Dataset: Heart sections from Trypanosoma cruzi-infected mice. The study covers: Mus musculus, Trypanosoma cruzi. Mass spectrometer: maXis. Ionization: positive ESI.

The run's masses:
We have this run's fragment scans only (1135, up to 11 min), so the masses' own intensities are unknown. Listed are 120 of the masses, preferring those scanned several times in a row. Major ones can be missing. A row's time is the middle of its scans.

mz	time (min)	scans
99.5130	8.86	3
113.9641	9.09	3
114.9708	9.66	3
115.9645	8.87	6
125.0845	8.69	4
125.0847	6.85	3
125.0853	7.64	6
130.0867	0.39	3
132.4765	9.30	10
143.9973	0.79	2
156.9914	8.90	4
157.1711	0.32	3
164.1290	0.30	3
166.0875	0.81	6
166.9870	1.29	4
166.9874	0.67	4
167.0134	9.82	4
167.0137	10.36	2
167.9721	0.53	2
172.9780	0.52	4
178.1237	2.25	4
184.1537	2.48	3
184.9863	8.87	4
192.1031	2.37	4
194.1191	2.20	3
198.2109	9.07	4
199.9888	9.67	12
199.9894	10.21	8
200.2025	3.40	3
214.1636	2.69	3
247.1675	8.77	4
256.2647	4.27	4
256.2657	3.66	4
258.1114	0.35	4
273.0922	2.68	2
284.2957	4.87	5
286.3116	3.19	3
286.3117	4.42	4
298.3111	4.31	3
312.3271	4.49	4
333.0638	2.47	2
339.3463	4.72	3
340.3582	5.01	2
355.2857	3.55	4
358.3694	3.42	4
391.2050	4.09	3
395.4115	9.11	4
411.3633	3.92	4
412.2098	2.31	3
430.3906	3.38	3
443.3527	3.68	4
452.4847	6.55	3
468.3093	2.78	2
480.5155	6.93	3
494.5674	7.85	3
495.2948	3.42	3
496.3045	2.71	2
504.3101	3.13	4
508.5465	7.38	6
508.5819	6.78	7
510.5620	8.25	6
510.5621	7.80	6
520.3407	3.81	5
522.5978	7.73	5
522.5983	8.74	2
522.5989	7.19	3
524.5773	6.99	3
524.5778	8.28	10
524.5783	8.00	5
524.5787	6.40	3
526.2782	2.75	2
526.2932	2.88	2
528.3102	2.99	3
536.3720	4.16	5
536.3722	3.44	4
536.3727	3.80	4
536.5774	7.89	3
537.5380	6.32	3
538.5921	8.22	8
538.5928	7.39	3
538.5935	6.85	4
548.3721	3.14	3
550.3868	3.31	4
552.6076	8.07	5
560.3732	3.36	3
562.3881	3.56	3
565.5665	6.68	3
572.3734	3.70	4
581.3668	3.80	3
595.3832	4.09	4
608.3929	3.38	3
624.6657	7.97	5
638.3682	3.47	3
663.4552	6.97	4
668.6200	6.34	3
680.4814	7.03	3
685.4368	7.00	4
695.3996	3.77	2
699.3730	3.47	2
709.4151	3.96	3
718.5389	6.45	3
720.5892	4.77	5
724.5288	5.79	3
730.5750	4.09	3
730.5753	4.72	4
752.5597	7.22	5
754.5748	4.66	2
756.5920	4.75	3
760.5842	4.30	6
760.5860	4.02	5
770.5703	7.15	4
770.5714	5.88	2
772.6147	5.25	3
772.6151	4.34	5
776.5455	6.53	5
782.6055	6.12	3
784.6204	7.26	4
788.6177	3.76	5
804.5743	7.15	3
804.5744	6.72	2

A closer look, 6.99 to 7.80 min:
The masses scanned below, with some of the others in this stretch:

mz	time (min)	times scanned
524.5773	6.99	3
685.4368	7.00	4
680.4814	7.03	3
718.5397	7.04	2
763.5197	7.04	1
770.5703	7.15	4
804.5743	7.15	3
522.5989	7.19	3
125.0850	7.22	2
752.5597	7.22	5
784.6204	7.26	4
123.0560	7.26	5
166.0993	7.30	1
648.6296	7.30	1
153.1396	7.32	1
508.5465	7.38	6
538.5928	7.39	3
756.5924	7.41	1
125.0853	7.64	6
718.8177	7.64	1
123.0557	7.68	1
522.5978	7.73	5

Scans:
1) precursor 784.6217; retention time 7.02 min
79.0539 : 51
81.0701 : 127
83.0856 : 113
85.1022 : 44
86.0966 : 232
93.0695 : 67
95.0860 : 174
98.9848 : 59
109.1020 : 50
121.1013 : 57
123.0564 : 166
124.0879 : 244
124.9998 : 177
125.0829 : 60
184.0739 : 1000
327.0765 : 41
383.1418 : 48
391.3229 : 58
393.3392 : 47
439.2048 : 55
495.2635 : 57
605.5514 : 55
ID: Tentative composition C45H87NO7P+. Confidence 0.58. Likely class: Glycerophospholipids.
Annotated peaks:
79.0539 C6H7+
81.0701 C6H9+
83.0856 C6H11+
85.1022 C6H13+
86.0966 C5H12N+
93.0695 C7H9+
95.0860 C7H11+
98.9848 H4O4P+
109.1020 C8H13+
121.1013 C9H13+
391.3229 C25H43O3+
393.3392 C25H45O3+
605.5514 C39H73O4+

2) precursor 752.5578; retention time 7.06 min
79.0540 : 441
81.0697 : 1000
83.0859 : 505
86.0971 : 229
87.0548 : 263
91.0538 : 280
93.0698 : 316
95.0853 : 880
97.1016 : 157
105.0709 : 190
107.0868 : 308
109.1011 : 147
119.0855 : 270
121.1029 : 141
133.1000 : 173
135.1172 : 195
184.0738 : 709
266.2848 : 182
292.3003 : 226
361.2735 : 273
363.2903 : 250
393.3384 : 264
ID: Tentative composition C43H79NO7P+. Confidence 0.78. Likely class: Glycerophospholipids.
Annotated peaks:
79.0540 C6H7+
81.0697 C6H9+
83.0859 C6H11+
86.0971 C5H12N+
91.0538 C7H7+
93.0698 C7H9+
95.0853 C7H11+
97.1016 C7H13+
105.0709 C8H9+
107.0868 C8H11+
109.1011 C8H13+
119.0855 C9H11+
121.1029 C9H13+
133.1000 C10H13+
135.1172 C10H15+
266.2848 C18H36N+
292.3003 C20H38N+
361.2735 C23H37O3+
363.2903 C23H39O3+
393.3384 C25H45O3+

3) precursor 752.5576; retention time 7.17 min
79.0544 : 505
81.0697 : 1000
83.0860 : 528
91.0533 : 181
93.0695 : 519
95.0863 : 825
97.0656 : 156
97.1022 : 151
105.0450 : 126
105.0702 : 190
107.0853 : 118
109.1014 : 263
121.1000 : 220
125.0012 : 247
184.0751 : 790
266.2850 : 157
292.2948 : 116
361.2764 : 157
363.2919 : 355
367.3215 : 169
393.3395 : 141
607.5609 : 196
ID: Tentative composition C43H79NO7P+. Confidence 0.78. Likely class: Glycerophospholipids.
Annotated peaks:
79.0544 C6H7+
81.0697 C6H9+
83.0860 C6H11+
91.0533 C7H7+
93.0695 C7H9+
95.0863 C7H11+
97.0656 C6H9O+
97.1022 C7H13+
105.0702 C8H9+
107.0853 C8H11+
109.1014 C8H13+
121.1000 C9H13+
266.2850 C18H36N+
361.2764 C23H37O3+
363.2919 C23H39O3+
367.3215 C23H43O3+

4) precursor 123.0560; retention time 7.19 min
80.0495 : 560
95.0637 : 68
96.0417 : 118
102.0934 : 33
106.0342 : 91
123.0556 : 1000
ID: [M+H]+ of C6H6N2O, probably Nicotinamide, NC(=O)c1cccnc1. Confidence 0.89. Likely class: Pyridines and derivatives. This scan alone may not settle the call.
Annotated peaks:
80.0495 C5H6N+ loss of HNCO
123.0556 C6H7N2O+ precursor
Candidates for C6H6N2O [M+H]+, with the chance of each:
Nicotinamide, NC(=O)c1cccnc1 (0.89)
not listed (0.11)

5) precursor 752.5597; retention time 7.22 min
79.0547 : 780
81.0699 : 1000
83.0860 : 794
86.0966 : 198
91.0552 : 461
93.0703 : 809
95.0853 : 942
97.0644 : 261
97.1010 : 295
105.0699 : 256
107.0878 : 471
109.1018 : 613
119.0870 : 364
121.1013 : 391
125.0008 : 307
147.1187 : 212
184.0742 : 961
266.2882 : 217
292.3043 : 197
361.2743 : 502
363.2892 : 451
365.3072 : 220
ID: Tentative composition C43H79NO7P+. Confidence 0.78. Likely class: Glycerophospholipids.
Annotated peaks:
79.0547 C6H7+
81.0699 C6H9+
83.0860 C6H11+
86.0966 C5H12N+
91.0552 C7H7+
93.0703 C7H9+
95.0853 C7H11+
97.0644 C6H9O+
97.1010 C7H13+
105.0699 C8H9+
109.1018 C8H13+
119.0870 C9H11+
121.1013 C9H13+
147.1187 C11H15+
361.2743 C23H37O3+
363.2892 C23H39O3+
365.3072 C23H41O3+

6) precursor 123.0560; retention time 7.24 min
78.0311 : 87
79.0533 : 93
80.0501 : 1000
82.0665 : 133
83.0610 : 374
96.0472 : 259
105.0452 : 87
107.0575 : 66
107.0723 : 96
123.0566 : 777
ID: [M+H]+ of C6H6N2O, probably Nicotinamide, NC(=O)c1cccnc1. Confidence 0.87. Likely class: Pyridines and derivatives.
Annotated peaks:
80.0501 C5H6N+ loss of HNCO
105.0452 C6H5N2+ loss of H2O
123.0566 C6H7N2O+ precursor
Candidates for C6H6N2O [M+H]+, with the chance of each:
Nicotinamide, NC(=O)c1cccnc1 (0.87)
Isonicotinamide, NC(=O)c1ccncc1 (0.06)
not listed (0.07)

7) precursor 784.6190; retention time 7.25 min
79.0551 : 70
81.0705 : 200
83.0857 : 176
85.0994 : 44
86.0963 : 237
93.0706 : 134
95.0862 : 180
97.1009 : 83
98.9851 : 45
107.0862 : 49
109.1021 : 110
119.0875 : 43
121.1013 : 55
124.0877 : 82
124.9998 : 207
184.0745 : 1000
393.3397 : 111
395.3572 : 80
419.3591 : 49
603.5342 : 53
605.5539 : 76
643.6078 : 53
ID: Tentative composition C45H87NO7P+. Confidence 0.77. Likely class: Glycerophospholipids. This scan alone may not settle the call.
Annotated peaks:
79.0551 C6H7+
81.0705 C6H9+
83.0857 C6H11+
86.0963 C5H12N+
93.0706 C7H9+
95.0862 C7H11+
97.1009 C7H13+
98.9851 H4O4P+
107.0862 C8H11+
109.1021 C8H13+
119.0875 C9H11+
121.1013 C9H13+
605.5539 C39H73O4+
643.6078 C43H79O3+

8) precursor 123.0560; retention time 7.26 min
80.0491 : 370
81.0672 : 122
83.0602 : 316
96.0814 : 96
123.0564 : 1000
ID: Tentative composition C6H7N2O+. Confidence 0.54.
Annotated peaks:
80.0491 C5H6N+ loss of HNCO
123.0564 C6H7N2O+ precursor
Candidates for C6H6N2O [M+H]+, with the chance of each:
Isonicotinamide, NC(=O)c1ccncc1 (0.41)
Nicotinamide, NC(=O)c1cccnc1 (0.08)
not listed (0.51)

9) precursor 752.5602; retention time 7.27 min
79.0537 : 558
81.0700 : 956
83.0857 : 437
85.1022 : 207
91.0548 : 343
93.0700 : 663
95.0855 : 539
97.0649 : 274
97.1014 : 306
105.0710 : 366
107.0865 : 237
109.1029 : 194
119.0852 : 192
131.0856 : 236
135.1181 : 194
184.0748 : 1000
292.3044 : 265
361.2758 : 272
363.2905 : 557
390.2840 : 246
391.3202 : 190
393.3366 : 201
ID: Tentative composition C43H79NO7P+. Confidence 0.78. Likely class: Glycerophospholipids.
Annotated peaks:
79.0537 C6H7+
81.0700 C6H9+
83.0857 C6H11+
85.1022 C6H13+
91.0548 C7H7+
93.0700 C7H9+
95.0855 C7H11+
97.0649 C6H9O+
97.1014 C7H13+
105.0710 C8H9+
107.0865 C8H11+
109.1029 C8H13+
119.0852 C9H11+
131.0856 C10H11+
135.1181 C10H15+
361.2758 C23H37O3+
363.2905 C23H39O3+
391.3202 C25H43O3+
393.3366 C25H45O3+

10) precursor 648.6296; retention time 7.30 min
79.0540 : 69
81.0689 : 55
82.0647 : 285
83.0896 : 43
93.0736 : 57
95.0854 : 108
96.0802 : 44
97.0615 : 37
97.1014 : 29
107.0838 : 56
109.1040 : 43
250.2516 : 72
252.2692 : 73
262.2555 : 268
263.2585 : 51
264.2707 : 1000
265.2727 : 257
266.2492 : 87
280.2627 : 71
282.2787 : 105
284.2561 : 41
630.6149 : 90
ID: The fragments point to ceramide: Cer 18:1;O2/24:1, C42H81NO3, [M+H]+.
Annotated peaks:
79.0540 C6H7+
81.0689 C6H9+
82.0647 C5H8N+
95.0854 C7H11+
96.0802 C6H10N+
107.0838 C8H11+
250.2516 C17H32N+
252.2692 C17H34N+
262.2555 C18H32N+
264.2707 C18H34N+
266.2492 C17H32NO+
280.2627 C18H34NO+
282.2787 C18H36NO+
284.2561 C17H34NO2+
630.6149 C42H80NO2+ loss of H2O

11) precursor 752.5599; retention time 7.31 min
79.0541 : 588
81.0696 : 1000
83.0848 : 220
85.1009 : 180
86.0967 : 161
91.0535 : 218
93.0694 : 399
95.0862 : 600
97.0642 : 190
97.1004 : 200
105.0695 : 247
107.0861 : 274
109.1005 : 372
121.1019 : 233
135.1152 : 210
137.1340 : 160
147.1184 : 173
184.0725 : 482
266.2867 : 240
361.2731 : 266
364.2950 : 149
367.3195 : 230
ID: Probably PE O-36:2, C41H80NO7P, as [M+Na]+. This ion alone may not settle the call. Confidence 0.75.
Annotated peaks:
79.0541 C6H7+
81.0696 C6H9+
83.0848 C6H11+
85.1009 C6H13+
86.0967 C5H12N+
95.0862 C7H11+
97.1004 C7H13+
107.0861 C8H11+
121.1019 C9H13+
137.1340 C10H17+
147.1184 C11H15+
266.2867 C18H36N+

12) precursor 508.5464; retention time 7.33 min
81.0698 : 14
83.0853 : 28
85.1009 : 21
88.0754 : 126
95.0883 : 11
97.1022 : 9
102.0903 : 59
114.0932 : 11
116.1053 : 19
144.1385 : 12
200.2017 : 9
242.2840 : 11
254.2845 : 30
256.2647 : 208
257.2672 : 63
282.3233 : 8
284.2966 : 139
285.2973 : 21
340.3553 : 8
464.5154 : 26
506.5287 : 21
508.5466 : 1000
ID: Likely formula C34H69NO ([M+H]+, ion C34H70NO+). Confidence 0.94. Likely class: Fatty Acyls.
Annotated peaks:
81.0698 C6H9+
83.0853 C6H11+
85.1009 C6H13+
88.0754 C4H10NO+
97.1022 C7H13+
102.0903 C5H12NO+
114.0932 C6H12NO+
116.1053 C6H14NO+
144.1385 C8H18NO+
200.2017 C12H26NO+
242.2840 C16H36N+
254.2845 C17H36N+
256.2647 C16H34NO+
284.2966 C18H38NO+
340.3553 C22H46NO+
464.5154 C32H66N+ loss of C2H4O
508.5466 C34H70NO+ precursor
Candidates for C34H69NO [M+H]+, with the chance of each:
N-octadecylhexadecanamide, CCCCCCCCCCCCCCCCCCNC(=O)CCCCCCCCCCCCCCC (0.51)
N-hexadecyloctadecanamide, CCCCCCCCCCCCCCCCCC(=O)NCCCCCCCCCCCCCCCC (0.10)
not listed (0.39)

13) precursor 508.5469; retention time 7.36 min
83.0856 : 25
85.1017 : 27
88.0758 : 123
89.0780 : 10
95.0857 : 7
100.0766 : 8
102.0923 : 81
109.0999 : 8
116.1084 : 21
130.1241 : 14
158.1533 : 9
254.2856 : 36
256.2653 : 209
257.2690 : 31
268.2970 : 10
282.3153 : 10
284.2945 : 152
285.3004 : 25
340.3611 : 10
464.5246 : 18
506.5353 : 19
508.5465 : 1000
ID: Tentatively N-octadecylhexadecanamide, CCCCCCCCCCCCCCCCCCNC(=O)CCCCCCCCCCCCCCC or a related isomer (C34H69NO, [M+H]+). Confidence 0.50. Likely class: Fatty Acyls.
Annotated peaks:
83.0856 C6H11+
85.1017 C6H13+
88.0758 C4H10NO+
102.0923 C5H12NO+
116.1084 C6H14NO+
130.1241 C7H16NO+
158.1533 C9H20NO+
254.2856 C17H36N+
256.2653 C16H34NO+
282.3153 C19H40N+
284.2945 C18H38NO+
340.3611 C22H46NO+
464.5246 C32H66N+ loss of C2H4O
508.5465 C34H70NO+ precursor

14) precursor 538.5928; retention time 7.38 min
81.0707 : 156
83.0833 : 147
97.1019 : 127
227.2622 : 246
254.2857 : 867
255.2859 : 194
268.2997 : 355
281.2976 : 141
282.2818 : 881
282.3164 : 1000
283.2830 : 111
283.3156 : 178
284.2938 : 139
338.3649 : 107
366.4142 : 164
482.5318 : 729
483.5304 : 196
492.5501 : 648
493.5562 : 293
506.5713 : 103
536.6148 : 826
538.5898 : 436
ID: Tentative composition C36H76NO+. This scan alone may not settle the call. Confidence 0.69.
Annotated peaks:
81.0707 C6H9+
97.1019 C7H13+
254.2857 C17H36N+
268.2997 C18H38N+
282.3164 C19H40N+
284.2938 C18H38NO+
366.4142 C25H52N+
482.5318 C32H68NO+ loss of C4H8
492.5501 C34H70N+ loss of C2H6O
506.5713 C35H72N+ loss of CH4O
538.5898 C36H76NO+ precursor

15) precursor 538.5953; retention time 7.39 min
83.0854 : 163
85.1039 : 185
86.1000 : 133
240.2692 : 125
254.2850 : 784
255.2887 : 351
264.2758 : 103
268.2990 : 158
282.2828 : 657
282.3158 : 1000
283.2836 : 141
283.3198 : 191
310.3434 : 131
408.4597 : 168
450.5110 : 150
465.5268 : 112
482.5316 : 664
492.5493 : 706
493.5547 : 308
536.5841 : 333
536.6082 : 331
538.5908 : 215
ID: Tentative composition C36H76NO+. This scan alone may not settle the call. Confidence 0.60.
Annotated peaks:
83.0854 C6H11+
240.2692 C16H34N+
254.2850 C17H36N+
268.2990 C18H38N+
282.3158 C19H40N+
408.4597 C28H58N+
482.5316 C32H68NO+ loss of C4H8
492.5493 C34H70N+ loss of C2H6O
538.5908 C36H76NO+ precursor

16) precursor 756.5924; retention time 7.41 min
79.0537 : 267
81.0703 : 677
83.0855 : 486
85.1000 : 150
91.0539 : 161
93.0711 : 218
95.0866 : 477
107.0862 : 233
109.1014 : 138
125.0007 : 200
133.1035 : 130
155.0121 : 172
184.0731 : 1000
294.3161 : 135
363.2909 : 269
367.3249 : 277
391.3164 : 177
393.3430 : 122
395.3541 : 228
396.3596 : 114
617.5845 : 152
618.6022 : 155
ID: Composition C43H83NO7P+; not identified further. Confidence 0.96. Likely class: Glycerophospholipids.
Annotated peaks:
79.0537 C6H7+
81.0703 C6H9+
83.0855 C6H11+
85.1000 C6H13+
91.0539 C7H7+
93.0711 C7H9+
95.0866 C7H11+
107.0862 C8H11+
109.1014 C8H13+
294.3161 C20H40N+
363.2909 C23H39O3+
395.3541 C25H47O3+

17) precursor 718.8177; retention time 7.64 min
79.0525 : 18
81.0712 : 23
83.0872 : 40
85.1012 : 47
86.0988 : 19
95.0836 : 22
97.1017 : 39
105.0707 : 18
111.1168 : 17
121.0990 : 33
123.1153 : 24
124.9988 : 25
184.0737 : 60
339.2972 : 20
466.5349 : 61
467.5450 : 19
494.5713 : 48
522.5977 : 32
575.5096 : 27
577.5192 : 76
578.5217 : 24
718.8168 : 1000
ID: Fragments with one fitting formula: 111.1168 C8H15+, 97.1017 C7H13+, 85.1012 C6H13+, 83.0872 C6H11+, 81.0712 C6H9+. Formula: undetermined. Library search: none.

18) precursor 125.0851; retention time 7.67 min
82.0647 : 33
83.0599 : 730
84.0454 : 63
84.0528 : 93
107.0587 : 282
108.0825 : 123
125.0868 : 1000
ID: Fragments with one fitting formula: 108.0825 C7H10N+, 84.0454 C4H6NO+. Formula: undetermined. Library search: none.

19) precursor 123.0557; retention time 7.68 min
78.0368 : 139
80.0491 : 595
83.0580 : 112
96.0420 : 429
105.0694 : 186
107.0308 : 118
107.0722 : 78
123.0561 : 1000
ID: Composition C6H7N2O+; not identified further. This scan alone may not settle the call.

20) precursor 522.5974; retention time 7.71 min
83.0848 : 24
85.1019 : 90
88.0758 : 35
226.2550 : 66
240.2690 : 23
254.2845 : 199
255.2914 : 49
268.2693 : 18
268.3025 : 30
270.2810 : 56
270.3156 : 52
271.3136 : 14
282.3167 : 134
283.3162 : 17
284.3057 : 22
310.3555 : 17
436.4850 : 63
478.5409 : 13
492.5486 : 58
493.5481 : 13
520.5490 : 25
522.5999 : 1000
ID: Tentative composition C36H76N+. Confidence 0.83. Likely class: Organonitrogen compounds.
Annotated peaks:
83.0848 C6H11+
85.1019 C6H13+
226.2550 C15H32N+
240.2690 C16H34N+
254.2845 C17H36N+
268.3025 C18H38N+
270.3156 C18H40N+
282.3167 C19H40N+
436.4850 C30H62N+ loss of C6H14
478.5409 C33H68N+ loss of C3H8
492.5486 C34H70N+ loss of C2H6
522.5999 C36H76N+ precursor

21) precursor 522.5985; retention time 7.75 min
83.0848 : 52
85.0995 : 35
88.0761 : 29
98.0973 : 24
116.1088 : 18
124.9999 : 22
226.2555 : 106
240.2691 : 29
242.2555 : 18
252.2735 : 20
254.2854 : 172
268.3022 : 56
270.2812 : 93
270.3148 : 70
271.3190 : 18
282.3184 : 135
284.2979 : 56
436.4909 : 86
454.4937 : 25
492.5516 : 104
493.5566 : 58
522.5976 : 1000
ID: Tentative composition C36H76N+. Confidence 0.61.
Annotated peaks:
83.0848 C6H11+
85.0995 C6H13+
226.2555 C15H32N+
240.2691 C16H34N+
254.2854 C17H36N+
268.3022 C18H38N+
270.3148 C18H40N+
282.3184 C19H40N+
436.4909 C30H62N+ loss of C6H14
492.5516 C34H70N+ loss of C2H6
522.5976 C36H76N+ precursor

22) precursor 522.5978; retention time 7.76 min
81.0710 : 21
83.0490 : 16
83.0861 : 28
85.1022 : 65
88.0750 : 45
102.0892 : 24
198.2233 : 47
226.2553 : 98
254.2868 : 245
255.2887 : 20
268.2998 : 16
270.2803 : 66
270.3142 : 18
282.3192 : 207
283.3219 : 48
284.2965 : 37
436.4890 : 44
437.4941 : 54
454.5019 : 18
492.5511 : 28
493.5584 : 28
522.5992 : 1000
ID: Tentative composition C36H76N+. Confidence 0.80. Likely class: Organonitrogen compounds.
Annotated peaks:
83.0861 C6H11+
85.1022 C6H13+
198.2233 C13H28N+
226.2553 C15H32N+
254.2868 C17H36N+
268.2998 C18H38N+
270.3142 C18H40N+
282.3192 C19H40N+
436.4890 C30H62N+ loss of C6H14
492.5511 C34H70N+ loss of C2H6
522.5992 C36H76N+ precursor

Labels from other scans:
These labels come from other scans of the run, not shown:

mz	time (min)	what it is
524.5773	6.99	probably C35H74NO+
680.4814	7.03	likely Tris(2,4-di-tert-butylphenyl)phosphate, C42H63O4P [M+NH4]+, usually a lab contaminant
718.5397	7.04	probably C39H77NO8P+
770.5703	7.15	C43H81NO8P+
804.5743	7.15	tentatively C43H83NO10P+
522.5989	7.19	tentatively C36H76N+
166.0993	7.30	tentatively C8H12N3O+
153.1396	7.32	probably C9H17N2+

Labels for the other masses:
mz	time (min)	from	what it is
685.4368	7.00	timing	probably [M+Na]+ of the molecule that gives 680.4814 (likely Tris(2,4-di-tert-butylphenyl)phosphate), usually a lab contaminant
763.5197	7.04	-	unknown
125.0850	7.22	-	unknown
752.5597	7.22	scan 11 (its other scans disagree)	likely PE O-36:2, C41H80NO7P [M+Na]+
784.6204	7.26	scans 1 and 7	tentatively C45H87NO7P+
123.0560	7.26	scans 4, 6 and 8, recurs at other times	likely Nicotinamide, C6H6N2O [M+H]+ (perhaps background, or a peak's tail)
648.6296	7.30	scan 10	Cer 18:1;O2/24:1, C42H81NO3 [M+H]+
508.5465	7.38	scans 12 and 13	tentatively N-octadecylhexadecanamide or an isomer, C34H69NO [M+H]+
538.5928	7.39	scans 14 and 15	tentatively C36H76NO+
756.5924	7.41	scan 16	C43H83NO7P+
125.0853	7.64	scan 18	unknown
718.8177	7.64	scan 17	unknown
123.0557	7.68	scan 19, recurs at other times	probably C6H7N2O+ (perhaps background, or a peak's tail)
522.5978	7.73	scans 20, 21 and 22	tentatively C36H76N+

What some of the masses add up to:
- At 7.03 min, 2 masses probably come from one molecule, likely Tris(2,4-di-tert-butylphenyl)phosphate (C42H63O4P), usually a lab contaminant: 680.4814 [M+NH4]+ and 685.4368 [M+Na]+.